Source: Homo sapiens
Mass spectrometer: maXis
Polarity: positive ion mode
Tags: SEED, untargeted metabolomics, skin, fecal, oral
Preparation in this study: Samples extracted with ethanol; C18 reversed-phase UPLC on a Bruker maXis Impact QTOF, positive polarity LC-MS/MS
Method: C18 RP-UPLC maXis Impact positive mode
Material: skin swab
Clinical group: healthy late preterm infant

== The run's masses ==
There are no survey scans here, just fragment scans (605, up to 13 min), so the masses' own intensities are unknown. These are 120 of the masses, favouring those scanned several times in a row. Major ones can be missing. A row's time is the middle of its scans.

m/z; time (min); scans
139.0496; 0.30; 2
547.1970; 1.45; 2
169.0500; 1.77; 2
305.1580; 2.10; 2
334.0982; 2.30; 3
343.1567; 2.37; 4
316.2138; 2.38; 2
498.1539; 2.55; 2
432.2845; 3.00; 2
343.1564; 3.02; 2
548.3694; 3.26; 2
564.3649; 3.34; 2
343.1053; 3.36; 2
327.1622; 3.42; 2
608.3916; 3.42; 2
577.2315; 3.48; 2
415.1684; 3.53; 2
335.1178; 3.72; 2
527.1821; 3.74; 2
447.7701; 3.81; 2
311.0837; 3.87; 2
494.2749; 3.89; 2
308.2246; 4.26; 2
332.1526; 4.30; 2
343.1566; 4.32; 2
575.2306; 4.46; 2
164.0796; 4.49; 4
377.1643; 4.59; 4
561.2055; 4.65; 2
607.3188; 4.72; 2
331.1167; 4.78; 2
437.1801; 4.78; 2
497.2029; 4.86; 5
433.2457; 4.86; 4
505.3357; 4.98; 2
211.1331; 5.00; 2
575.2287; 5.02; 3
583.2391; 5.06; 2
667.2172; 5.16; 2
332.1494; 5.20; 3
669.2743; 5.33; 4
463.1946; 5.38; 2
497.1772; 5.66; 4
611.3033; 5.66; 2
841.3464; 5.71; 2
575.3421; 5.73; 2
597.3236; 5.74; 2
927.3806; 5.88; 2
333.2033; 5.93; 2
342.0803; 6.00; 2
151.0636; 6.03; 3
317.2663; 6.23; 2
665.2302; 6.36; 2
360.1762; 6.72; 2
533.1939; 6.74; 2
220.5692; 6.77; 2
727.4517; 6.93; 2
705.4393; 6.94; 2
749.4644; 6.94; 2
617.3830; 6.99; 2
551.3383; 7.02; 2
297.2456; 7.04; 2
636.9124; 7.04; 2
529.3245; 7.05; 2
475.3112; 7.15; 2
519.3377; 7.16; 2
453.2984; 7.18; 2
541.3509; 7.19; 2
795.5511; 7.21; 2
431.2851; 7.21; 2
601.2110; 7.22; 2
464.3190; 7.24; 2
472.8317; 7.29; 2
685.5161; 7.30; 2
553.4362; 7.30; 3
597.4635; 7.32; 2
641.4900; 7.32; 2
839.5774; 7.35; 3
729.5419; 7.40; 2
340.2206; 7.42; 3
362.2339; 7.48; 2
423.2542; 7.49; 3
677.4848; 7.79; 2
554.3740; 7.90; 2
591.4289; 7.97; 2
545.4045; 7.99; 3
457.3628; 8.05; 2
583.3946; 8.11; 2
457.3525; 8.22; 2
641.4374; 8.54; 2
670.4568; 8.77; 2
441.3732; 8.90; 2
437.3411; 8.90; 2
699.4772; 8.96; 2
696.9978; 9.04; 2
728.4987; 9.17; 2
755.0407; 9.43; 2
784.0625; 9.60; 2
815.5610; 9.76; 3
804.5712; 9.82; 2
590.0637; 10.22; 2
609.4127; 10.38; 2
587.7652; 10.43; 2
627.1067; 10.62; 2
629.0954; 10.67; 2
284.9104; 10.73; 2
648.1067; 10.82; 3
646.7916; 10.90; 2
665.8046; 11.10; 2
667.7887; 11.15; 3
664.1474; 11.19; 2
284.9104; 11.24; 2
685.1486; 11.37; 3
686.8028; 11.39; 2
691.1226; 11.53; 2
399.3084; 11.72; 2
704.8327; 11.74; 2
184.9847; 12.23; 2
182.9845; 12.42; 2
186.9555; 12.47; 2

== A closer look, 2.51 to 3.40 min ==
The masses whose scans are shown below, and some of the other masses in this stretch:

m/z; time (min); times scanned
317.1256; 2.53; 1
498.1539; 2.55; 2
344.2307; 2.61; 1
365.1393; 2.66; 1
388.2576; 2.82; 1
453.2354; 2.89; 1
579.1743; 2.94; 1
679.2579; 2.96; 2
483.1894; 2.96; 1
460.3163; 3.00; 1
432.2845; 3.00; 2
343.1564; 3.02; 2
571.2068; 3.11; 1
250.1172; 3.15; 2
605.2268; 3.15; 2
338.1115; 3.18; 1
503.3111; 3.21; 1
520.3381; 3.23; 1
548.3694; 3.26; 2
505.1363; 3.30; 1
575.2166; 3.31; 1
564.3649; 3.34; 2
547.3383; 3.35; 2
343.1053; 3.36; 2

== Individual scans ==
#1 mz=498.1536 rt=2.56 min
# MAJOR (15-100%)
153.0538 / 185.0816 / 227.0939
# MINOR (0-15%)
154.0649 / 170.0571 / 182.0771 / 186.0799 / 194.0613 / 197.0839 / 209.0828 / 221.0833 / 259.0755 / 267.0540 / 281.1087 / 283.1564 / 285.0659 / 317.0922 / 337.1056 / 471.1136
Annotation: Ion formula probably C19H29N3NaO9S+. This ion alone may not settle the call. Estimated probability 0.89.
Peak formulas, by exact mass: 197.0839 C7H17O4S+ | 185.0816 C9H13O4+

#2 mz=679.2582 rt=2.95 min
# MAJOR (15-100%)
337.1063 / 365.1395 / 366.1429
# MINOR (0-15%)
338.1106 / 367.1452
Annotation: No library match. Formula candidates: C33H43O15+ 0.37; C31H44NaO15+ 0.10.

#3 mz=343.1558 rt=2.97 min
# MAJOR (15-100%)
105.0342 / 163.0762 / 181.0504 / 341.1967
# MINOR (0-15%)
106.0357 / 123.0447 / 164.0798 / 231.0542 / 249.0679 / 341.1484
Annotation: Tentatively Di(propylene glycol) dibenzoate, CC(COCC(C)OC(=O)c1ccccc1)OC(=O)c1ccccc1 (C20H22O5, [M+H]+). Estimated probability 0.59.
Ranked candidates for C20H22O5 [M+H]+: Di(propylene glycol) dibenzoate, CC(COCC(C)OC(=O)c1ccccc1)OC(=O)c1ccccc1 (59%) | 2-(2-benzoyloxypropoxy)propyl benzoate, CC(COC(=O)c1ccccc1)OCC(C)OC(=O)c1ccccc1 (11%) | 3-(3-benzoyloxypropoxy)propyl benzoate, O=C(OCCCOCCCOC(=O)c1ccccc1)c1ccccc1 (10%) | 2-(1-benzoyloxypropan-2-yloxy)propyl benzoate, CC(COC(=O)c1ccccc1)OC(C)COC(=O)c1ccccc1 (9%) | none of these (11%)
Peak formulas, by exact mass: 181.0504 C9H9O4+ | 163.0762 C10H11O2+ | 123.0447 C7H7O2+ | 105.0342 C7H5O+

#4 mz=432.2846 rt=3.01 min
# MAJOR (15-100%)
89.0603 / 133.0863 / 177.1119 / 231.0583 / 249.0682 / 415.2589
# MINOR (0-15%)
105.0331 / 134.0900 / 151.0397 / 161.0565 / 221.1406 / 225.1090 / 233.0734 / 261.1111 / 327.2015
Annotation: [M+NH4]+ of C18H38O10, probably Nonaethylene glycol, OCCOCCOCCOCCOCCOCCOCCOCCOCCO. Estimated probability 0.84. Class: Organooxygen compounds.
Ranked candidates for C18H38O10 [M+NH4]+: Nonaethylene glycol, OCCOCCOCCOCCOCCOCCOCCOCCOCCO (84%) | none of these (16%)
Peak formulas, by exact mass: 415.2589 C18H39O10+ (loss of NH3) | 327.2015 C14H31O8+ (piece *OCCOCCOCCOCCOCCOCCOCCO) | 221.1406 C10H21O5+ (piece *CCOCCOCCOCCOCCO) | 177.1119 C8H17O4+ (piece *CCOCCOCCOCCO) | 151.0397 C8H7O3+ | 133.0863 C6H13O3+ (piece *CCOCCOCCO) | 105.0331 C7H5O+ | 89.0603 C4H9O2+ (piece *CCOCCO)

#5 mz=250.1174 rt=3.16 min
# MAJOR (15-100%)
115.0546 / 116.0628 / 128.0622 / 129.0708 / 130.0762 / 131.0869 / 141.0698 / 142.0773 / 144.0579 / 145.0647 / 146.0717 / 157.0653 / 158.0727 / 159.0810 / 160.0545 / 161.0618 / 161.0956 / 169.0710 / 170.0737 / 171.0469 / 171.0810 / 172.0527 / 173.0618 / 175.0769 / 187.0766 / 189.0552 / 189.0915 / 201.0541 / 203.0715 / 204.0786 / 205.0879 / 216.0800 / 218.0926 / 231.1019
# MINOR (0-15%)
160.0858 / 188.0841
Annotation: Ion formula probably C14H17O4+. What was isolated is the M+1 isotope of that ion. Estimated probability 0.66.

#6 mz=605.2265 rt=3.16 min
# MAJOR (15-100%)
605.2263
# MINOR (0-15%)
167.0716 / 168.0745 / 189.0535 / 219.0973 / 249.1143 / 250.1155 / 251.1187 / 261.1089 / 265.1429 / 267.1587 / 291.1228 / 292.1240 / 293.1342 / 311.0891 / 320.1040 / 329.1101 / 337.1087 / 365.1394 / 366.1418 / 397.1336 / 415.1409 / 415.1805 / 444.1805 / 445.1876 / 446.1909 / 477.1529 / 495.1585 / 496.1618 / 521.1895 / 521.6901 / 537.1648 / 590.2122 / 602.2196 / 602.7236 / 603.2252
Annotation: Likely formula C28H38O13 ([M+Na]+, ion C28H38NaO13+). This scan alone may not settle the call. Estimated probability 0.85.
Peak formulas, by exact mass: 605.2263 C28H38NaO13+ (precursor) | 329.1101 C11H21O11+ | 261.1089 C13H18NaO4+ | 249.1143 C14H17O4+ | 219.0973 C11H16NaO3+ | 167.0716 C9H11O3+

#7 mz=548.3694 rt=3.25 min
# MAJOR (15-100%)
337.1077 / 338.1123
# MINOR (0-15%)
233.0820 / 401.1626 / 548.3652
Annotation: Ion formula probably C24H54NO12+. This scan alone may not settle the call. Some main peaks are unassigned, so the spectrum may be mixed.

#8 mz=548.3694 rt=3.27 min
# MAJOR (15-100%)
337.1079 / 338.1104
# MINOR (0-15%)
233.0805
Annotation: Ion formula probably C24H54NO12+. This scan alone may not settle the call. Some main peaks are unassigned, so the spectrum may be mixed.

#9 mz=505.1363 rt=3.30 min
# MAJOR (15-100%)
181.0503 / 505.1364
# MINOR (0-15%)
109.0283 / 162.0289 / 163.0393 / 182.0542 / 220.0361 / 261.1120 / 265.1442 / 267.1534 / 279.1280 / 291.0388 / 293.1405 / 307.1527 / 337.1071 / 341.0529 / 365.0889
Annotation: Likely formula C22H26O12 ([M+Na]+, ion C22H26NaO12+). Estimated probability 0.71.
Ranked candidates for C22H26O12 [M+Na]+: 4-Hydroxy-2-methoxyphenol 1-O-(6-O-syringoyl)glucoside, COc1cc(O)ccc1OC1OC(COC(=O)c2cc(OC)c(O)c(OC)c2)C(O)C(O)C1O (11%) | COc1cc(OC2OC(COC(=O)c3cc(OC)c(O)c(OC)c3)C(O)C(O)C2O)ccc1O (10%) | none of these (79%)
Peak formulas, by exact mass: 505.1364 C22H26NaO12+ (precursor) | 341.0529 C14H13O10+ | 293.1405 C16H21O5+ | 181.0503 C9H9O4+ | 163.0393 C9H7O3+ | 109.0283 C6H5O2+

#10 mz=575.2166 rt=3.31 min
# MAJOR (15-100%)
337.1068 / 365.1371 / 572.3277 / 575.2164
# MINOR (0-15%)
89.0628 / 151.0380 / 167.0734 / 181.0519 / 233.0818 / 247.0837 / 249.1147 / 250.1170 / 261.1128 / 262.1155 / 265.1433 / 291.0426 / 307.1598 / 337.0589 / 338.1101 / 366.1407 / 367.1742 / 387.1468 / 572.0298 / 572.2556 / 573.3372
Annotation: [M+Na]+ of C27H36O12; probably Lyoniside, COc1cc(C2c3c(cc(OC)c(O)c3OC)CC(CO)C2COC2OCC(O)C(O)C2O)cc(OC)c1O or a near isomer. This scan alone may not settle the call. Estimated probability 0.70.
Ranked candidates for C27H36O12 [M+Na]+: Lyoniside, COc1cc(C2c3c(cc(OC)c(O)c3OC)CC(CO)C2COC2OCC(O)C(O)C2O)cc(OC)c1O (21%) | COc1cc(C2c3c(cc(OC)c(OC4OCC(O)C(O)C4O)c3OC)CC(CO)C2CO)cc(OC)c1O (4%) | none of these (75%)
Peak formulas, by exact mass: 575.2164 C27H36NaO12+ (precursor) | 365.1371 C20H22NaO5+ | 337.1068 C18H18NaO5+ | 337.0589 C15H13O9+ | 249.1147 C14H17O4+ | 247.0837 C10H15O7+ | 233.0818 C13H13O4+ | 181.0519 C9H9O4+

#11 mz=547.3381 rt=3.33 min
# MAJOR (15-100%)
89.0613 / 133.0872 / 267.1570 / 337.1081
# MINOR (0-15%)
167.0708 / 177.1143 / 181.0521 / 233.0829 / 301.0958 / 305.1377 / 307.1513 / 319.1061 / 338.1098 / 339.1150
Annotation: The ion is C24H51O13+. Some main peaks are unassigned, so the spectrum may be mixed.

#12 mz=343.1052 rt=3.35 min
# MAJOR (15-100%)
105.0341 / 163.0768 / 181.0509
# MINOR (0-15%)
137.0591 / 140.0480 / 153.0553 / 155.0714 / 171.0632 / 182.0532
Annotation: Tentatively COc1cc(C(=O)OCC2OC(O)C(O)C(O)C2O)cc(OC)c1O or a related isomer (C15H20O10, [M+H-H2O]+). Estimated probability 0.51.
Ranked candidates for C15H20O10 [M+H-H2O]+: COc1cc(C(=O)OCC2OC(O)C(O)C(O)C2O)cc(OC)c1O (30%) | Benzoic acid + 1O, 2MeO, O-Hex, COc1cc(C(=O)OC2OC(CO)C(O)C(O)C2O)cc(OC)c1O (8%) | COc1cc(C(=O)OC2C(O)OC(CO)C(O)C2O)cc(OC)c1O (5%) | COc1cc(C(=O)OC2C(O)C(O)OC(CO)C2O)cc(OC)c1O (in silico) (4%) | none of these (53%)
Peak formulas, by exact mass: 181.0509 C9H9O4+ | 163.0768 C10H11O2+ | 155.0714 C8H11O3+ | 153.0553 C8H9O3+ | 137.0591 C8H9O2+ | 105.0341 C7H5O+

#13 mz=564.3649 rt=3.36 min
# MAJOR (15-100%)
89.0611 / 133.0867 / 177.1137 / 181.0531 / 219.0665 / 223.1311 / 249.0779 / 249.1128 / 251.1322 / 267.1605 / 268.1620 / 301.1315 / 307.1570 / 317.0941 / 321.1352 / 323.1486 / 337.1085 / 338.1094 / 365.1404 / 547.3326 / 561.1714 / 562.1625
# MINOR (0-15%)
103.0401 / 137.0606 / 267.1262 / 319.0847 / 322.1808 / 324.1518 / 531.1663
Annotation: The ion is C24H54NO13+. This scan alone may not settle the call. Estimated probability 0.91.
Peak formulas, by exact mass: 547.3326 C24H51O13+ (loss of NH3) | 267.1605 C15H23O4+ | 249.1128 C14H17O4+ | 249.0779 C13H13O5+ | 223.1311 C13H19O3+ | 219.0665 C12H11O4+ | 177.1137 C8H17O4+ | 137.0606 C8H9O2+ | 133.0867 C6H13O3+ | 103.0401 C4H7O3+ | 89.0611 C4H9O2+

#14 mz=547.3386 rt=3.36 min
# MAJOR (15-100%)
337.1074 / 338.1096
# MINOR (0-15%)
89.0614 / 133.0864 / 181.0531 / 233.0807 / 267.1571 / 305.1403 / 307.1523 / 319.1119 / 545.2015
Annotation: The ion is C24H51O13+. Some main peaks are unassigned, so the spectrum may be mixed.

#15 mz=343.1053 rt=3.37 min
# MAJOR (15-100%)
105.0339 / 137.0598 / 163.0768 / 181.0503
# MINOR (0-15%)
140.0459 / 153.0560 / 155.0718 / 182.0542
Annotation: Tentatively COc1cc(C(=O)OCC2OC(O)C(O)C(O)C2O)cc(OC)c1O or a related isomer (C15H20O10, [M+H-H2O]+). Estimated probability 0.51.
Ranked candidates for C15H20O10 [M+H-H2O]+: COc1cc(C(=O)OCC2OC(O)C(O)C(O)C2O)cc(OC)c1O (30%) | Benzoic acid + 1O, 2MeO, O-Hex, COc1cc(C(=O)OC2OC(CO)C(O)C(O)C2O)cc(OC)c1O (8%) | COc1cc(C(=O)OC2C(O)OC(CO)C(O)C2O)cc(OC)c1O (5%) | COc1cc(C(=O)OC2C(O)C(O)OC(CO)C2O)cc(OC)c1O (in silico) (4%) | none of these (53%)
Peak formulas, by exact mass: 181.0503 C9H9O4+ | 163.0768 C10H11O2+ | 155.0718 C8H11O3+ | 153.0560 C8H9O3+ | 137.0598 C8H9O2+ | 105.0339 C7H5O+

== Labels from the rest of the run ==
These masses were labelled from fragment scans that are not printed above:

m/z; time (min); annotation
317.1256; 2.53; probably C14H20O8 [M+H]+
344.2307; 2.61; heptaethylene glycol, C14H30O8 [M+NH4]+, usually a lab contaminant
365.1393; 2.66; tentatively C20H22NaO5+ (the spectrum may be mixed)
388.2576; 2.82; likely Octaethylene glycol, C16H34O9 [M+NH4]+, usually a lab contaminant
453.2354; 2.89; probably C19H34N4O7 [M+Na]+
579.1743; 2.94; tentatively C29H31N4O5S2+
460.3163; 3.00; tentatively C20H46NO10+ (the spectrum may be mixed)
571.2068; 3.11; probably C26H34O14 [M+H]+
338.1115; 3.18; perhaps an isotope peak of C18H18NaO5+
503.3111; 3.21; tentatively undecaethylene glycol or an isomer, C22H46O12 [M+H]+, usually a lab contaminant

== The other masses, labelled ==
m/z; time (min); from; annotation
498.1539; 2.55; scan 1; tentatively C19H29N3NaO9S+
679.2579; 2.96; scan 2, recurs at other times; not assigned (perhaps background, or a peak's tail)
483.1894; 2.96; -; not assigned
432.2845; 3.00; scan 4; likely Nonaethylene glycol, C18H38O10 [M+NH4]+, usually a lab contaminant
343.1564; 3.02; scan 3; tentatively Di(propylene glycol) dibenzoate, C20H22O5 [M+H]+, usually a lab contaminant
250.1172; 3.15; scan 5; perhaps an isotope peak of C14H17O4+
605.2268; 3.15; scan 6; probably C28H38O13 [M+Na]+
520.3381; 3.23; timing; probably [M+NH4]+ of the molecule that gives 503.3111 (tentatively undecaethylene glycol or an isomer), usually a lab contaminant
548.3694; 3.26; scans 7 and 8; tentatively C24H54NO12+ (the spectrum may be mixed)
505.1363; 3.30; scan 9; probably C22H26O12 [M+Na]+
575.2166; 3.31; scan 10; likely Lyoniside or an isomer, C27H36O12 [M+Na]+
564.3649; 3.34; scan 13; probably C24H54NO13+
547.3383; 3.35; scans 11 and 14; probably C24H51O13+ (the spectrum may be mixed)
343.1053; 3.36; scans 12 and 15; tentatively COc1cc(C(=O)OCC2OC(O)C(O)C(O)C2O)cc(OC)c1O or an isomer, C15H20O10 [M+H-H2O]+

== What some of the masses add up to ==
- At 3.21 min, 2 masses probably come from one molecule, tentatively undecaethylene glycol or an isomer (C22H46O12), usually a lab contaminant: 503.3111 [M+H]+ and 520.3381 [M+NH4]+.